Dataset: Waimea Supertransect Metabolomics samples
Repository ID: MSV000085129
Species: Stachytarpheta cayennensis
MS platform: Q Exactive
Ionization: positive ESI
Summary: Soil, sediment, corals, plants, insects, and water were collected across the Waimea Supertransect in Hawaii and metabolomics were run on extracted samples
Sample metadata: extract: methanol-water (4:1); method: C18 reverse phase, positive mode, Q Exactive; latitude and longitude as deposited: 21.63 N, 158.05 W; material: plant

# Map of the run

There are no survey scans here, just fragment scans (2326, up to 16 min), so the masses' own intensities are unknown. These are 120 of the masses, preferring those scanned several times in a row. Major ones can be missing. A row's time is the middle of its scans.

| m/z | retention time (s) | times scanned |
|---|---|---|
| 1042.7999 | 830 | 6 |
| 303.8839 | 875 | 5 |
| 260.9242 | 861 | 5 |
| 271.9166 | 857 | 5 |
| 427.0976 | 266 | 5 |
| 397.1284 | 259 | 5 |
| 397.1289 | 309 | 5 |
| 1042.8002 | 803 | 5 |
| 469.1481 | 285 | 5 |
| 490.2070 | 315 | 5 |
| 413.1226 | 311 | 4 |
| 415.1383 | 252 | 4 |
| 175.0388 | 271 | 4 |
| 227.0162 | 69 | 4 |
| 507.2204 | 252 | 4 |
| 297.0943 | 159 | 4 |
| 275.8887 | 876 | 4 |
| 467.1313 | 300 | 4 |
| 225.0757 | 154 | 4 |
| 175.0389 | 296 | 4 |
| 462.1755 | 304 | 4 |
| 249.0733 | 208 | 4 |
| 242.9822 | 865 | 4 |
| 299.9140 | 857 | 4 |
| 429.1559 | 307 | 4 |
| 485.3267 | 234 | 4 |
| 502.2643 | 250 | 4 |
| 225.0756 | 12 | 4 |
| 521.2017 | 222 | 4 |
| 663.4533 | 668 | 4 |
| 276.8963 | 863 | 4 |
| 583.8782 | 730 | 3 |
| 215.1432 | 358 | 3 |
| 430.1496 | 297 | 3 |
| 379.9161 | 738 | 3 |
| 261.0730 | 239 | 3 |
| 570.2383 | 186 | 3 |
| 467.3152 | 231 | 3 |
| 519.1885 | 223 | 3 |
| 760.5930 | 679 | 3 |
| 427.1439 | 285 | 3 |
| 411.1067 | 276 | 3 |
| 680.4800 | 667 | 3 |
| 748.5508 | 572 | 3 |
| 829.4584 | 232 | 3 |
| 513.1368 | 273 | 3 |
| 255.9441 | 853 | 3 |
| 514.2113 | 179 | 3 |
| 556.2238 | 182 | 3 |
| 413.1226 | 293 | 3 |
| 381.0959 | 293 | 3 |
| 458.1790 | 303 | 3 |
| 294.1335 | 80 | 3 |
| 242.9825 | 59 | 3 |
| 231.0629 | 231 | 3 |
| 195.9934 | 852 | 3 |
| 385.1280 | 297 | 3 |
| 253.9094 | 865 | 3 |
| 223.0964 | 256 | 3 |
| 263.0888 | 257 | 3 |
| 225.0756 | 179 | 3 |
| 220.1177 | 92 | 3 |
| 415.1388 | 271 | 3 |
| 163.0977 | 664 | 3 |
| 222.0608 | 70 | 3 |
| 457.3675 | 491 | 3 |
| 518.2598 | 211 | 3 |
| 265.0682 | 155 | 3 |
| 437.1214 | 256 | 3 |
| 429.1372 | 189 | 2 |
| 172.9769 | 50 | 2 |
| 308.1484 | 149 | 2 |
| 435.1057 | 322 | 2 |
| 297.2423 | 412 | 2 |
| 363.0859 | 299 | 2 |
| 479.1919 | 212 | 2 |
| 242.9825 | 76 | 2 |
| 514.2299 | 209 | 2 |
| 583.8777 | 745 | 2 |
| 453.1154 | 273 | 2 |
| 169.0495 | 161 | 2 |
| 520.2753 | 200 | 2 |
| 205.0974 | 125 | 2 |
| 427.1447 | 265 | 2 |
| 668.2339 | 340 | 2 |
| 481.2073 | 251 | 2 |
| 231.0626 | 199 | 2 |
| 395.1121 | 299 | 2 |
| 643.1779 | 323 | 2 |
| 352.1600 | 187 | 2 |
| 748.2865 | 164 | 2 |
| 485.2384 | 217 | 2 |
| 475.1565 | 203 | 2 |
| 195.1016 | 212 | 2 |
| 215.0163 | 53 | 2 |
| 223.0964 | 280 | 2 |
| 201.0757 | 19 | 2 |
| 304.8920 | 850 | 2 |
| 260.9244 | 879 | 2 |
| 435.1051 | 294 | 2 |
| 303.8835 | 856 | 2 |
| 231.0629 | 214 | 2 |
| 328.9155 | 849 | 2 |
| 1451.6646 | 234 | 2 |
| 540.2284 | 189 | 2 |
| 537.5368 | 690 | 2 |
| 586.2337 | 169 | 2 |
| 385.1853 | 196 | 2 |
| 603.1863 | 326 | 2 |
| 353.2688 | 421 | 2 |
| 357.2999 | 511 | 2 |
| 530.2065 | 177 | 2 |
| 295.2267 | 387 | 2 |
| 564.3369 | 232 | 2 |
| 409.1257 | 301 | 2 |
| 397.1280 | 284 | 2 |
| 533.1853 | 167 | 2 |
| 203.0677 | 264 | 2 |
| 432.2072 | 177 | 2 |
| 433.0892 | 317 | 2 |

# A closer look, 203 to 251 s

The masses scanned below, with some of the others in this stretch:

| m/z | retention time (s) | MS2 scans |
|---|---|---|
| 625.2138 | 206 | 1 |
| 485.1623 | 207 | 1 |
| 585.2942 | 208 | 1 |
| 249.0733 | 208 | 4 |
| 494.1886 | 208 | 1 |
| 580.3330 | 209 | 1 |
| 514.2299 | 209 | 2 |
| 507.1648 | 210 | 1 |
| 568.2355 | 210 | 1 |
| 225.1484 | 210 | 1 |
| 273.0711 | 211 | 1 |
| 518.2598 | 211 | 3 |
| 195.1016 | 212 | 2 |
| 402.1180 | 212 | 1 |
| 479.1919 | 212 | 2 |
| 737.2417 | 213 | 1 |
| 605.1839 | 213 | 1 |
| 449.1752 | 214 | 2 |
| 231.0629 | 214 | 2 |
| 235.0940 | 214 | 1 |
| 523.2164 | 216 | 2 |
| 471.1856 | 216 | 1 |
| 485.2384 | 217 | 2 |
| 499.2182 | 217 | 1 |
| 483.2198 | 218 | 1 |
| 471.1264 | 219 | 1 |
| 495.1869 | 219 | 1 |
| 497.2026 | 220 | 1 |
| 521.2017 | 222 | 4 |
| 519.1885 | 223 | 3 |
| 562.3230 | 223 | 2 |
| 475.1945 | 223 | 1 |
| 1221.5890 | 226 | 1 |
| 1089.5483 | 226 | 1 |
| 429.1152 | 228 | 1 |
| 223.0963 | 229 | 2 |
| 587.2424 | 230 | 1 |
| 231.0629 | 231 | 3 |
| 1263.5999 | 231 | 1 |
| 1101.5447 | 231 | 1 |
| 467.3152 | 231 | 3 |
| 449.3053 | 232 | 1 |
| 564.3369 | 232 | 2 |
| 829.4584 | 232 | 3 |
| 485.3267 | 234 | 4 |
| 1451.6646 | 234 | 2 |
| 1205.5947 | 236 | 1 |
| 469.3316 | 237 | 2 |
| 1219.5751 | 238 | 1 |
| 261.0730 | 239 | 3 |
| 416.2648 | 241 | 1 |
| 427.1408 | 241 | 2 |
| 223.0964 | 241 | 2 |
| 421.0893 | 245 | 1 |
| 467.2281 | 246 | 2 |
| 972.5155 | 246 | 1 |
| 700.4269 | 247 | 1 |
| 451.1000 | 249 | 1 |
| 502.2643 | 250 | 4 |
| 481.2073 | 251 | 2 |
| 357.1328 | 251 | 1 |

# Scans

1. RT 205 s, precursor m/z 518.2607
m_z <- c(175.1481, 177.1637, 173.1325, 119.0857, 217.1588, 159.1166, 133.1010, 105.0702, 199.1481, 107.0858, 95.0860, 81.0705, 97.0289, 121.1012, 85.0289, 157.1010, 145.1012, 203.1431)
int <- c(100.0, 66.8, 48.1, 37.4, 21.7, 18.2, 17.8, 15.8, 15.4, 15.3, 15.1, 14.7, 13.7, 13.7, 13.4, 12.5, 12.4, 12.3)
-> Best ion formula, uncertain: C24H40NO11+. Confidence 0.59.
Assigned peaks:
  217.1588: C15H21O+
  203.1431: C14H19O+
  199.1481: C15H19+
  177.1637: C13H21+
  175.1481: C13H19+
  173.1325: C13H17+
  159.1166: C12H15+
  157.1010: C12H13+
  145.1012: C11H13+
  133.1010: C10H13+
  121.1012: C9H13+
  119.0857: C9H11+
  107.0858: C8H11+
  105.0702: C8H9+
  97.0289: C5H5O2+
  95.0860: C7H11+
  85.0289: C4H5O2+
  81.0705: C6H9+

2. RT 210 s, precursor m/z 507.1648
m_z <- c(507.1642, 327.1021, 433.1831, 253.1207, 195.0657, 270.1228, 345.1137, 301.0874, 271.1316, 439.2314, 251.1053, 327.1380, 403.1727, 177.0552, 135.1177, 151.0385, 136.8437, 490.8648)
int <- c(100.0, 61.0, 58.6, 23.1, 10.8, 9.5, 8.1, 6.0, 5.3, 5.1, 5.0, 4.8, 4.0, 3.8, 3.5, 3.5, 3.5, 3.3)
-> Mass differences fit C6H10O5 to 345.1137, C6H12O6 to 327.1021. Formula: undetermined. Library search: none.

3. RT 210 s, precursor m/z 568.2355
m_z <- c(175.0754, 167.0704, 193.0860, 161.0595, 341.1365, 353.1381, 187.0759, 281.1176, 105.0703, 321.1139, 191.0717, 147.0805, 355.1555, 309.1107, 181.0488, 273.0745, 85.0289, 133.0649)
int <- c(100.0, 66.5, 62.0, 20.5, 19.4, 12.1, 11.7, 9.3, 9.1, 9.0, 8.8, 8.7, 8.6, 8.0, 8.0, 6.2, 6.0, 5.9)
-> [M+NH4]+ of C27H34O12; a weak lead is COc1cc(C2Oc3c(OC)cc(C=CCO)cc3C2COC2OC(CO)C(O)C(O)C2O)cc(OC)c1O or something close to it. Confidence 0.52.
Assigned peaks:
  355.1555: C21H23O5+
  281.1176: C18H17O3+
  193.0860: C11H13O3+
  187.0759: C12H11O2+
  175.0754: C11H11O2+
  167.0704: C9H11O3+
  161.0595: C10H9O2+
  147.0805: C10H11O+
  133.0649: C9H9O+
  105.0703: C8H9+
  85.0289: C4H5O2+

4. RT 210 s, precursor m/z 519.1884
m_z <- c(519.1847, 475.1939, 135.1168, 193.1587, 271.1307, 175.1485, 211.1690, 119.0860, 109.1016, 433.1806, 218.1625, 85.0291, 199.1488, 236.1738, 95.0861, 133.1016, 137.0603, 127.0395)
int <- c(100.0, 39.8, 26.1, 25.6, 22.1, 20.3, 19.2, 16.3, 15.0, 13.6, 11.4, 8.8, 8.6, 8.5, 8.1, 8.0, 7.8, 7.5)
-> By mass alone: 137.0603 C8H9O2+, 135.1168 C10H15+, 133.1016 C10H13+, 127.0395 C6H7O3+, 119.0860 C9H11+, 109.1016 C8H13+, 95.0861 C7H11+, 85.0291 C4H5O2+. Formula: undetermined. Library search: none.

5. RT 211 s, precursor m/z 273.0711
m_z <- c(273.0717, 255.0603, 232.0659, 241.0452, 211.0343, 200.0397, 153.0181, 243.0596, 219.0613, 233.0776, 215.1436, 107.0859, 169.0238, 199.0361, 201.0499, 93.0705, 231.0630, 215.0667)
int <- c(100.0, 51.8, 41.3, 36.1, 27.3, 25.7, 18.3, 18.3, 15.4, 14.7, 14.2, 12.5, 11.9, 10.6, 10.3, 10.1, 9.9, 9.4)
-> Mass differences fit H2O to 255.0603, CH4O to 241.0452. By mass alone: 107.0859 C8H11+, 93.0705 C7H9+. Formula: undetermined. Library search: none.

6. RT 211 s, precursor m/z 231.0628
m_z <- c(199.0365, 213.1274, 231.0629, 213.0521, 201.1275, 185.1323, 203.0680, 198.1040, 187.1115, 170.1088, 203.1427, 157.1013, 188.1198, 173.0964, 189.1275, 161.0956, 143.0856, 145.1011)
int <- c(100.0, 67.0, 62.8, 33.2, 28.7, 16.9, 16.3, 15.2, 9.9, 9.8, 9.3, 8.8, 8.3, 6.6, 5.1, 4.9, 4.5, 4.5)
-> Ion C11H12NaO4+, likely [M+Na]+ of C11H12O4; structure open. Confidence 0.85.
Assigned peaks:
  231.0629: C11H12NaO4+ precursor
  213.0521: C11H10NaO3+ (H2O lost)
  203.0680: C10H12NaO3+ (CO lost)
  199.0365: C10H8NaO3+ (CH4O lost)

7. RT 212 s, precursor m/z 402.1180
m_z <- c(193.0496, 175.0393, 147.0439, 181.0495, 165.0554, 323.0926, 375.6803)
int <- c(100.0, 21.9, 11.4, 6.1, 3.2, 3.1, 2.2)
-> Best ion formula, uncertain: C20H20NO8+. This ion alone may not settle the call. Confidence 0.73.
Assigned peaks:
  193.0496: C10H9O4+
  181.0495: C9H9O4+
  175.0393: C10H7O3+
  147.0439: C9H7O2+

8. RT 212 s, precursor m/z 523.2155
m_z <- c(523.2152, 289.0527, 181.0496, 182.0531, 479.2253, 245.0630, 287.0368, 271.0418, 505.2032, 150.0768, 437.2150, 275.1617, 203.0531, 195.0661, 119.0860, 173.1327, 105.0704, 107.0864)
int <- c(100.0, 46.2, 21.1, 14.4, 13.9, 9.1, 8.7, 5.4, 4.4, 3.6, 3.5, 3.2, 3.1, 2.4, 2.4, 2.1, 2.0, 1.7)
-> Ion C24H36NaO11+, likely [M+Na]+ of C24H36O11; structure open. Confidence 0.86.
Assigned peaks:
  523.2152: C24H36NaO11+ precursor
  479.2253: C23H36NaO9+ (CO2 lost)
  437.2150: C21H34NaO8+ (C3H2O3 lost)
  289.0527: C9H14NaO9+
  275.1617: C15H24NaO3+
  245.0630: C8H14NaO7+
  203.0531: C6H12NaO6+
  195.0661: C10H11O4+
  181.0496: C9H9O4+
  173.1327: C13H17+
  119.0860: C9H11+
  105.0704: C8H9+

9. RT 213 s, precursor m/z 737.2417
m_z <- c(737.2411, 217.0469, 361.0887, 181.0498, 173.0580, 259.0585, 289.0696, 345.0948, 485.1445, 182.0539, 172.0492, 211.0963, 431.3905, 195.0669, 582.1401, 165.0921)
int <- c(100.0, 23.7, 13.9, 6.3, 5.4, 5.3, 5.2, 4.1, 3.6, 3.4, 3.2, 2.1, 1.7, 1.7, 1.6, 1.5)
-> Ion C36H42NaO15+, likely [M+Na]+ of C36H42O15; structure open. Confidence 0.84. Class: Lignan glycosides.
Assigned peaks:
  737.2411: C36H42NaO15+ precursor
  345.0948: C16H18NaO7+
  289.0696: C13H14NaO6+
  259.0585: C12H12NaO5+
  217.0469: C10H10NaO4+
  211.0963: C11H15O4+
  181.0498: C9H9O4+
  173.0580: C9H10NaO2+
  172.0492: C9H9NaO2+•
  165.0921: C10H13O2+

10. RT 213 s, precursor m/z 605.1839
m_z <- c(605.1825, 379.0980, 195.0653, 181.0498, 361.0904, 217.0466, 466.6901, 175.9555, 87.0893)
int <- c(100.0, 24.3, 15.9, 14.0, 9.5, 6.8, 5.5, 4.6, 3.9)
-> Ion C27H34NaO14+, likely [M+Na]+ of C27H34O14; structure open. Confidence 0.93.
Assigned peaks:
  605.1825: C27H34NaO14+ precursor
  361.0904: C16H18NaO8+
  217.0466: C10H10NaO4+
  195.0653: C10H11O4+
  181.0498: C9H9O4+

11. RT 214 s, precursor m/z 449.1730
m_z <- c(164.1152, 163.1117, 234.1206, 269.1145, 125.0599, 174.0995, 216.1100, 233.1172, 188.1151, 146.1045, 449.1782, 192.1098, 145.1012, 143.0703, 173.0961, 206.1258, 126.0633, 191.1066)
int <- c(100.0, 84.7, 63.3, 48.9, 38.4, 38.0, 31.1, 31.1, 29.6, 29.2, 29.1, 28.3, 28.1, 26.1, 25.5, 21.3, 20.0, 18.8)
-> By mass alone: 163.1117 C11H15O+, 145.1012 C11H13+, 143.0703 C7H11O3+, 125.0599 C7H9O2+. Formula: undetermined. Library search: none.

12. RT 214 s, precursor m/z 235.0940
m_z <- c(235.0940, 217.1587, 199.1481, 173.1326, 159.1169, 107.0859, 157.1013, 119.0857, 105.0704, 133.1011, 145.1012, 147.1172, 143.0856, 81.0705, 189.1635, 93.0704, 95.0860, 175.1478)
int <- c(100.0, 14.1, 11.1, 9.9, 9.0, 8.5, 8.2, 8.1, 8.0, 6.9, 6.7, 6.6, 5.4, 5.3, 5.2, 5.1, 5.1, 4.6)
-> Ion C11H16NaO4+, likely [M+Na]+ of C11H16O4; structure open. Confidence 0.81.
Assigned peaks:
  235.0940: C11H16NaO4+ precursor
  143.0856: C11H11+
  133.1011: C10H13+
  119.0857: C9H11+
  107.0859: C8H11+
  105.0704: C8H9+
  95.0860: C7H11+
  93.0704: C7H9+
  81.0705: C6H9+

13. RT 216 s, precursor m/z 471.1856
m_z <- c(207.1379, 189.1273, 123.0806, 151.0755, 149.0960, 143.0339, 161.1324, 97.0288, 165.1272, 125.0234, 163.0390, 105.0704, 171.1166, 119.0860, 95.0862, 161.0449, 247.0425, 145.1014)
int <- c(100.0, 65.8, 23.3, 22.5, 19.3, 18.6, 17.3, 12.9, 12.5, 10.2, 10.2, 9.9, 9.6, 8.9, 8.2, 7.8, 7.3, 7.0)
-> Ion formula C22H31O11+; adduct and structure open. Confidence 0.98.
Assigned peaks:
  207.1379: C13H19O2+
  189.1273: C13H17O+
  171.1166: C13H15+
  165.1272: C11H17O+
  163.0390: C9H7O3+
  161.1324: C12H17+
  161.0449: C6H9O5+
  151.0755: C9H11O2+
  149.0960: C10H13O+
  145.1014: C11H13+
  143.0339: C6H7O4+
  125.0234: C6H5O3+
  123.0806: C8H11O+
  119.0860: C9H11+
  105.0704: C8H9+
  97.0288: C5H5O2+
  95.0862: C7H11+

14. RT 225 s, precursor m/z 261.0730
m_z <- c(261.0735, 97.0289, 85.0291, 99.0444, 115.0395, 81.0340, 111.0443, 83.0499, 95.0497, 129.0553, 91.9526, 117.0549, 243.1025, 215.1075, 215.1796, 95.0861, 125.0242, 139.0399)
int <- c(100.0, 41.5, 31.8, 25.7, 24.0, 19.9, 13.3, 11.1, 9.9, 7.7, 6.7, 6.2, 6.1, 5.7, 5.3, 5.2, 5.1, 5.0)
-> Ion formula C12H14NaO5+; adduct and structure open. This ion alone may not settle the call. Confidence 0.97.
Assigned peaks:
  261.0735: C12H14NaO5+ precursor
  139.0399: C7H7O3+
  129.0553: C6H9O3+
  125.0242: C6H5O3+
  117.0549: C5H9O3+
  115.0395: C5H7O3+
  111.0443: C6H7O2+
  99.0444: C5H7O2+
  97.0289: C5H5O2+
  95.0861: C7H11+
  95.0497: C6H7O+
  85.0291: C4H5O2+
  83.0499: C5H7O+
  81.0340: C5H5O+

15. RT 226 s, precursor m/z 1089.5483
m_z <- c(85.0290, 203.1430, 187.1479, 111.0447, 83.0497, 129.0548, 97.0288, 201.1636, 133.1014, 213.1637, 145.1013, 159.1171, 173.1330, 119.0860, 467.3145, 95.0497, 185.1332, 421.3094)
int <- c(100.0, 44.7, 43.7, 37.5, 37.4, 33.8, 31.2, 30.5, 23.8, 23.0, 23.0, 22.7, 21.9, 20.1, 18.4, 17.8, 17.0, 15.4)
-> Ion formula C53H85O23+; adduct and structure open. Confidence 0.99.
Assigned peaks:
  421.3094: C29H41O2+
  213.1637: C16H21+
  203.1430: C14H19O+
  201.1636: C15H21+
  187.1479: C14H19+
  185.1332: C14H17+
  173.1330: C13H17+
  159.1171: C12H15+
  145.1013: C11H13+
  133.1014: C10H13+
  129.0548: C6H9O3+
  119.0860: C9H11+
  111.0447: C6H7O2+
  97.0288: C5H5O2+
  95.0497: C6H7O+
  85.0290: C4H5O2+
  83.0497: C5H7O+

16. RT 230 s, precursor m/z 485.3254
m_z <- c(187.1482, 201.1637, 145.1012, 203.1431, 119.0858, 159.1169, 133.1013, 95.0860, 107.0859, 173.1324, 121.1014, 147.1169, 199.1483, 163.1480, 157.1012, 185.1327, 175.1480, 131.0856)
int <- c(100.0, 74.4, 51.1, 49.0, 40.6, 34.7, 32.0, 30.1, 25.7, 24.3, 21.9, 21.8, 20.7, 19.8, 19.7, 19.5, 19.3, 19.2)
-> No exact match. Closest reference: Asiatic Acid, CC1CCC2(C(=O)O)CCC3(C)C(=CCC4C5(C)CC(O)C(O)C(C)(CO)C5CCC43C)C2C1C ([M+H-H2O]+ 471.3469), shifted by +13.9793 (+O -H2). (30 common, 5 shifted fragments) Ion formula C30H45O5+. Most simply CH2 oxidized to a carbonyl, position undetermined. The link is tentative.
Assigned peaks:
  203.1431: C14H19O+
  201.1637: C15H21+
  199.1483: C15H19+
  187.1482: C14H19+
  175.1480: C13H19+
  173.1324: C13H17+
  163.1480: C12H19+
  159.1169: C12H15+
  157.1012: C12H13+
  147.1169: C11H15+
  145.1012: C11H13+
  133.1013: C10H13+
  131.0856: C10H11+
  121.1014: C9H13+
  119.0858: C9H11+
  107.0859: C8H11+
  95.0860: C7H11+

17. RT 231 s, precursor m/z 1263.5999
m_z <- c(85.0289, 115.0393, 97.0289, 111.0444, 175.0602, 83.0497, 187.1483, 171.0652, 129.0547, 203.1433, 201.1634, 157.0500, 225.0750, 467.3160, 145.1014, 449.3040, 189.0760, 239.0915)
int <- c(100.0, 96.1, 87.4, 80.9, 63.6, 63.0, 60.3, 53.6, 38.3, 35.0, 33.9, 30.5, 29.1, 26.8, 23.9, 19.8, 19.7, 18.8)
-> Ion formula C60H95O28+; adduct and structure open. Confidence 0.96.
Assigned peaks:
  467.3160: C30H43O4+
  239.0915: C12H15O5+
  203.1433: C14H19O+
  201.1634: C15H21+
  189.0760: C8H13O5+
  187.1483: C14H19+
  175.0602: C7H11O5+
  171.0652: C8H11O4+
  157.0500: C7H9O4+
  145.1014: C11H13+
  129.0547: C6H9O3+
  115.0393: C5H7O3+
  111.0444: C6H7O2+
  97.0289: C5H5O2+
  85.0289: C4H5O2+
  83.0497: C5H7O+

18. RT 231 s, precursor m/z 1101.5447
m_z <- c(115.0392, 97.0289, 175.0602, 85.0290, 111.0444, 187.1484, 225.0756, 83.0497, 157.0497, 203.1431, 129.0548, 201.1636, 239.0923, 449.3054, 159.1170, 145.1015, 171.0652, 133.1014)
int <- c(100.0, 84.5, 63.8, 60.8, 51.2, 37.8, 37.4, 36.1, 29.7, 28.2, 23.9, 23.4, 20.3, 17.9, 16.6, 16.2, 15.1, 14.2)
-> Ion formula C54H85O23+; adduct and structure open. Confidence 0.96.
Assigned peaks:
  449.3054: C30H41O3+
  239.0923: C12H15O5+
  225.0756: C11H13O5+
  203.1431: C14H19O+
  201.1636: C15H21+
  187.1484: C14H19+
  175.0602: C7H11O5+
  171.0652: C8H11O4+
  159.1170: C12H15+
  157.0497: C7H9O4+
  145.1015: C11H13+
  133.1014: C10H13+
  129.0548: C6H9O3+
  115.0392: C5H7O3+
  111.0444: C6H7O2+
  97.0289: C5H5O2+
  85.0290: C4H5O2+
  83.0497: C5H7O+

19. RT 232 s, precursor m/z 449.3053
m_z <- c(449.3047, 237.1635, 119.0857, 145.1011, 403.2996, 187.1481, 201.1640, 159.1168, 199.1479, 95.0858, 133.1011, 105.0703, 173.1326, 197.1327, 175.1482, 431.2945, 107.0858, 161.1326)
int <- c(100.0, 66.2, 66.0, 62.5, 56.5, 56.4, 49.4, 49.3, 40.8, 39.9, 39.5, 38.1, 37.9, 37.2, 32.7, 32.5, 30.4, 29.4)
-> Ion formula C30H41O3+; adduct and structure open. Confidence 1.00. Class: Prenol lipids.
Assigned peaks:
  449.3047: C30H41O3+ precursor
  431.2945: C30H39O2+ (H2O lost)
  403.2996: C29H39O+ (CH2O2 lost)
  237.1635: C18H21+
  201.1640: C15H21+
  199.1479: C15H19+
  197.1327: C15H17+
  187.1481: C14H19+
  175.1482: C13H19+
  173.1326: C13H17+
  161.1326: C12H17+
  159.1168: C12H15+
  145.1011: C11H13+
  133.1011: C10H13+
  119.0857: C9H11+
  107.0858: C8H11+
  105.0703: C8H9+
  95.0858: C7H11+

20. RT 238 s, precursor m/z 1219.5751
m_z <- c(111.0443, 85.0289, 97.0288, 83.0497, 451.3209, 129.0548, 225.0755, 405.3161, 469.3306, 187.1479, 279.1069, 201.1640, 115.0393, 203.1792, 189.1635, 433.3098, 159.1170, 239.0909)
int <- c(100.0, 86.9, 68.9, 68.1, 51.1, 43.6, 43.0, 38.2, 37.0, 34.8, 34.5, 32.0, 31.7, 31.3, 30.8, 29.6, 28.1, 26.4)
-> Ion formula C58H91O27+; adduct and structure open. Confidence 0.99. Class: Prenol lipids.
Assigned peaks:
  469.3306: C30H45O4+
  451.3209: C30H43O3+
  433.3098: C30H41O2+
  405.3161: C29H41O+
  239.0909: C12H15O5+
  225.0755: C11H13O5+
  203.1792: C15H23+
  201.1640: C15H21+
  189.1635: C14H21+
  187.1479: C14H19+
  159.1170: C12H15+
  129.0548: C6H9O3+
  115.0393: C5H7O3+
  111.0443: C6H7O2+
  97.0288: C5H5O2+
  85.0289: C4H5O2+
  83.0497: C5H7O+

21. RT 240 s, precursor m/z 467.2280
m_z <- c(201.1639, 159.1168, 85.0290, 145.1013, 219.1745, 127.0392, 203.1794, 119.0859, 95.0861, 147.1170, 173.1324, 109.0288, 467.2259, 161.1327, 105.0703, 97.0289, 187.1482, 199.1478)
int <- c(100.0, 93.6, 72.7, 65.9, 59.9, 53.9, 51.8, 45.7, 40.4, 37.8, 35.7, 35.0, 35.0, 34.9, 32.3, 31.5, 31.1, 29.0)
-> Ion formula C24H35O9+; adduct and structure open. Confidence 0.99. Class: Prenol lipids.
Assigned peaks:
  467.2259: C24H35O9+ precursor
  219.1745: C15H23O+
  203.1794: C15H23+
  201.1639: C15H21+
  199.1478: C15H19+
  187.1482: C14H19+
  173.1324: C13H17+
  161.1327: C12H17+
  159.1168: C12H15+
  147.1170: C11H15+
  145.1013: C11H13+
  127.0392: C6H7O3+
  119.0859: C9H11+
  109.0288: C6H5O2+
  105.0703: C8H9+
  97.0289: C5H5O2+
  95.0861: C7H11+
  85.0290: C4H5O2+

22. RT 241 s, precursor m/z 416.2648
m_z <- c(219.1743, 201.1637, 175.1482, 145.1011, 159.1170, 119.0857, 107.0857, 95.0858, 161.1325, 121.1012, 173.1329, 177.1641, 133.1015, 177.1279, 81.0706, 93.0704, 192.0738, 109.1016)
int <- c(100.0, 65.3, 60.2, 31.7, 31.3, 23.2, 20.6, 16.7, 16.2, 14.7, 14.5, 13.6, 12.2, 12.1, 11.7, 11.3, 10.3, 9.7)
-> Ion C21H38NO7+, likely [M+NH4]+ of C21H34O7; structure open. Confidence 0.95.
Assigned peaks:
  219.1743: C15H23O+
  201.1637: C15H21+
  177.1641: C13H21+
  177.1279: C12H17O+
  175.1482: C13H19+
  173.1329: C13H17+
  161.1325: C12H17+
  159.1170: C12H15+
  145.1011: C11H13+
  133.1015: C10H13+
  121.1012: C9H13+
  119.0857: C9H11+
  109.1016: C8H13+
  107.0857: C8H11+
  95.0858: C7H11+
  93.0704: C7H9+
  81.0706: C6H9+

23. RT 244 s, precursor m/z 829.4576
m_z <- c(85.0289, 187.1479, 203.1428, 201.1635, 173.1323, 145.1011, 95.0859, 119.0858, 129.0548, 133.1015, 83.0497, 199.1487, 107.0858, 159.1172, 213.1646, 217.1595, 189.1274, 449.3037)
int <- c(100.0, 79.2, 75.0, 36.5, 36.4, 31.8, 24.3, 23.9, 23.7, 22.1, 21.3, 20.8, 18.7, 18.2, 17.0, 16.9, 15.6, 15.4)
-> Ion C42H69O16+, likely [M+H]+ of C42H68O16; structure open. Confidence 0.99. Class: Prenol lipids.
Assigned peaks:
  217.1595: C15H21O+
  213.1646: C16H21+
  203.1428: C14H19O+
  201.1635: C15H21+
  199.1487: C15H19+
  189.1274: C13H17O+
  187.1479: C14H19+
  173.1323: C13H17+
  159.1172: C12H15+
  145.1011: C11H13+
  133.1015: C10H13+
  129.0548: C6H9O3+
  119.0858: C9H11+
  107.0858: C8H11+
  95.0859: C7H11+
  85.0289: C4H5O2+
  83.0497: C5H7O+

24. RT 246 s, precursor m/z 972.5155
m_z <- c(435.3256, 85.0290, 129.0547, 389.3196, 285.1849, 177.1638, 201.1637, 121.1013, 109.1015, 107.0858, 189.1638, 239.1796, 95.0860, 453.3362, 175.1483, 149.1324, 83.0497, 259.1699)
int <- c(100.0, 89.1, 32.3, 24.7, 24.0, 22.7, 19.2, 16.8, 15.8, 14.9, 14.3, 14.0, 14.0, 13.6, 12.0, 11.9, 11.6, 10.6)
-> Ion C48H78NO19+, likely [M+NH4]+ of C48H74O19; structure open. Confidence 0.98.
Ranked candidates for C48H74O19 [M+NH4]+:
  32% CC1OC(OC2C(OC3C(OC4CCC5(C)C(CCC6(C)C5CC=C5C7CC8(C)CC(OC8=O)C7(C)CCC56C)C4(C)CO)OC(C(=O)O)C(O)C3O)OC(CO)C(O)C2O)C(O)C(O)C1O
  6% Dumortierinoside A, CC1OC(OC2C(OC3C(OC4CCC5(C)C(CCC6(C)C5CC=C5C7CC(C)(C)CC(O)C78CC(OC8=O)C56C)C4(C)C)OC(C(=O)O)C(O)C3O)OC(CO)C(O)C2O)C(O)C(O)C1O
  6% CC1OC(OC2C(OC3C(OC4CCC5(C)C(CCC6(C)C5CC=C5C7CC(C)(C(=O)O)CC(=O)C7(C)CCC56C)C4(C)C)OC(C(=O)O)C(O)C3O)OC(CO)C(O)C2O)C(O)C(O)C1O
  56% none of these
Assigned peaks:
  453.3362: C30H45O3+
  435.3256: C30H43O2+
  285.1849: C19H25O2+
  259.1699: C17H23O2+
  239.1796: C18H23+
  201.1637: C15H21+
  189.1638: C14H21+
  177.1638: C13H21+
  175.1483: C13H19+
  149.1324: C11H17+
  129.0547: C6H9O3+
  121.1013: C9H13+
  109.1015: C8H13+
  107.0858: C8H11+
  95.0860: C7H11+
  85.0290: C4H5O2+
  83.0497: C5H7O+

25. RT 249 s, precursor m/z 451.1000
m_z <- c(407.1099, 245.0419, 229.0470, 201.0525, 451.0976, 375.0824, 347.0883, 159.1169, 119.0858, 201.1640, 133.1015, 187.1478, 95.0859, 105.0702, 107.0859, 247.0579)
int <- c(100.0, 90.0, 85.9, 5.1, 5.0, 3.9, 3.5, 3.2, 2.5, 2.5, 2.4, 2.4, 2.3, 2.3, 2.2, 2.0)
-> Ion C22H20NaO9+, likely [M+Na]+ of C22H20O9; structure open. Confidence 0.90.
Assigned peaks:
  451.0976: C22H20NaO9+ precursor
  407.1099: C21H20NaO7+ (CO2 lost)
  245.0419: C11H10NaO5+
  229.0470: C11H10NaO4+
  201.0525: C10H10NaO3+

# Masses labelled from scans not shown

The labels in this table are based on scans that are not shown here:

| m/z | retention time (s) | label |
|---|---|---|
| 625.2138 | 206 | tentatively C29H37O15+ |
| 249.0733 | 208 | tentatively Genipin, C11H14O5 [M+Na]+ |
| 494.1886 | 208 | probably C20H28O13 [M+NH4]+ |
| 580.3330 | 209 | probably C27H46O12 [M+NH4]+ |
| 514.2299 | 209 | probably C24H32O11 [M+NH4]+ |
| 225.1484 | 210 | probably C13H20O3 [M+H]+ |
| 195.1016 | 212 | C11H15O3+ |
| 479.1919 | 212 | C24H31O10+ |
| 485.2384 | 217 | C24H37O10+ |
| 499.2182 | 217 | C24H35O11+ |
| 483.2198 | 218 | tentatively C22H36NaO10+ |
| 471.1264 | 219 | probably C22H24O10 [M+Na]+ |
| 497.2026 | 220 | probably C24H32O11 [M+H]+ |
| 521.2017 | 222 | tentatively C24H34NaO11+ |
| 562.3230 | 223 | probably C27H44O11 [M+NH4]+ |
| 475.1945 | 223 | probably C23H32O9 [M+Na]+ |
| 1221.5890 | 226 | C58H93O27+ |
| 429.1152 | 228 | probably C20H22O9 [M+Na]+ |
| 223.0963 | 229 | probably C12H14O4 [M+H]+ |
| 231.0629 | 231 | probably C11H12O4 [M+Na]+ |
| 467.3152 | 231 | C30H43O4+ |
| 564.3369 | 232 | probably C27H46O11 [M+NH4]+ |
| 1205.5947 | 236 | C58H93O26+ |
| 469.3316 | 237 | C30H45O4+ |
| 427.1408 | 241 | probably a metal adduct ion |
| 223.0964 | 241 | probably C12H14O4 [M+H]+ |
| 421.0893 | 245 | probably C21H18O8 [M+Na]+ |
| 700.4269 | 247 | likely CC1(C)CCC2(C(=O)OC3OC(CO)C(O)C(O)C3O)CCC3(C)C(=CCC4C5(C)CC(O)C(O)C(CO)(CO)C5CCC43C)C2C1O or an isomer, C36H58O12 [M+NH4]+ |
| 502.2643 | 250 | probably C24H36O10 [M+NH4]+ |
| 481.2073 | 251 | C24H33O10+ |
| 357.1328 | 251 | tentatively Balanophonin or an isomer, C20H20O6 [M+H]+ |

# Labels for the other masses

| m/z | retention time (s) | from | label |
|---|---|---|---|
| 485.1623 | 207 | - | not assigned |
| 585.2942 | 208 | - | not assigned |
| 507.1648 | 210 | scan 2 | not assigned |
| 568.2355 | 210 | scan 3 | tentatively COc1cc(C2Oc3c(OC)cc(C=CCO)cc3C2COC2OC(CO)C(O)C(O)C2O)cc(OC)c1O or an isomer, C27H34O12 [M+NH4]+ |
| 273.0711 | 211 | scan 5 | not assigned |
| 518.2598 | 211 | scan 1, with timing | probably [M+NH4]+ of the molecule that gives 523.2164 (C24H36O11) |
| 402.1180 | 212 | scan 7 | tentatively C20H20NO8+ |
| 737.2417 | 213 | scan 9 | probably C36H42O15 [M+Na]+ |
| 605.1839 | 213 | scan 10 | probably C27H34O14 [M+Na]+ |
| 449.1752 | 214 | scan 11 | not assigned |
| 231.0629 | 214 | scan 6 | probably C11H12O4 [M+Na]+ |
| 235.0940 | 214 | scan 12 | probably C11H16O4 [M+Na]+ |
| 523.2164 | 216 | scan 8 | probably C24H36O11 [M+Na]+ |
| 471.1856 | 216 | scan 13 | C22H31O11+ |
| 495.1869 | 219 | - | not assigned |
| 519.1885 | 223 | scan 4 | not assigned |
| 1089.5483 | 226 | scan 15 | C53H85O23+ |
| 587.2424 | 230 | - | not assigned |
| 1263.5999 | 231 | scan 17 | C60H95O28+ |
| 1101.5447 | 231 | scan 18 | C54H85O23+ |
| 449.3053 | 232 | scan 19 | C30H41O3+ |
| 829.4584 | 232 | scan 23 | probably C42H68O16 [M+H]+ |
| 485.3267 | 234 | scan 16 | C30H45O5+ |
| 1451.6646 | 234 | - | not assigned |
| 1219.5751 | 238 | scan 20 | C58H91O27+ |
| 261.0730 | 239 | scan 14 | probably C12H14NaO5+ |
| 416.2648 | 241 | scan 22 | probably C21H34O7 [M+NH4]+ |
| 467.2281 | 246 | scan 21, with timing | probably [M+H-H2O]+ of the molecule that gives 502.2643 (C24H36O10) |
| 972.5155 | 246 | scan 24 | probably C48H74O19 [M+NH4]+ |
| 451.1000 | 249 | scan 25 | probably C22H20O9 [M+Na]+ |

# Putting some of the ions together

- At 216 s, 2 masses probably come from one molecule, C24H36O11: 523.2164 [M+Na]+ and 518.2598 [M+NH4]+.
- At 250 s, 2 masses probably come from one molecule, C24H36O10: 502.2643 [M+NH4]+ and 467.2281 [M+H-H2O]+.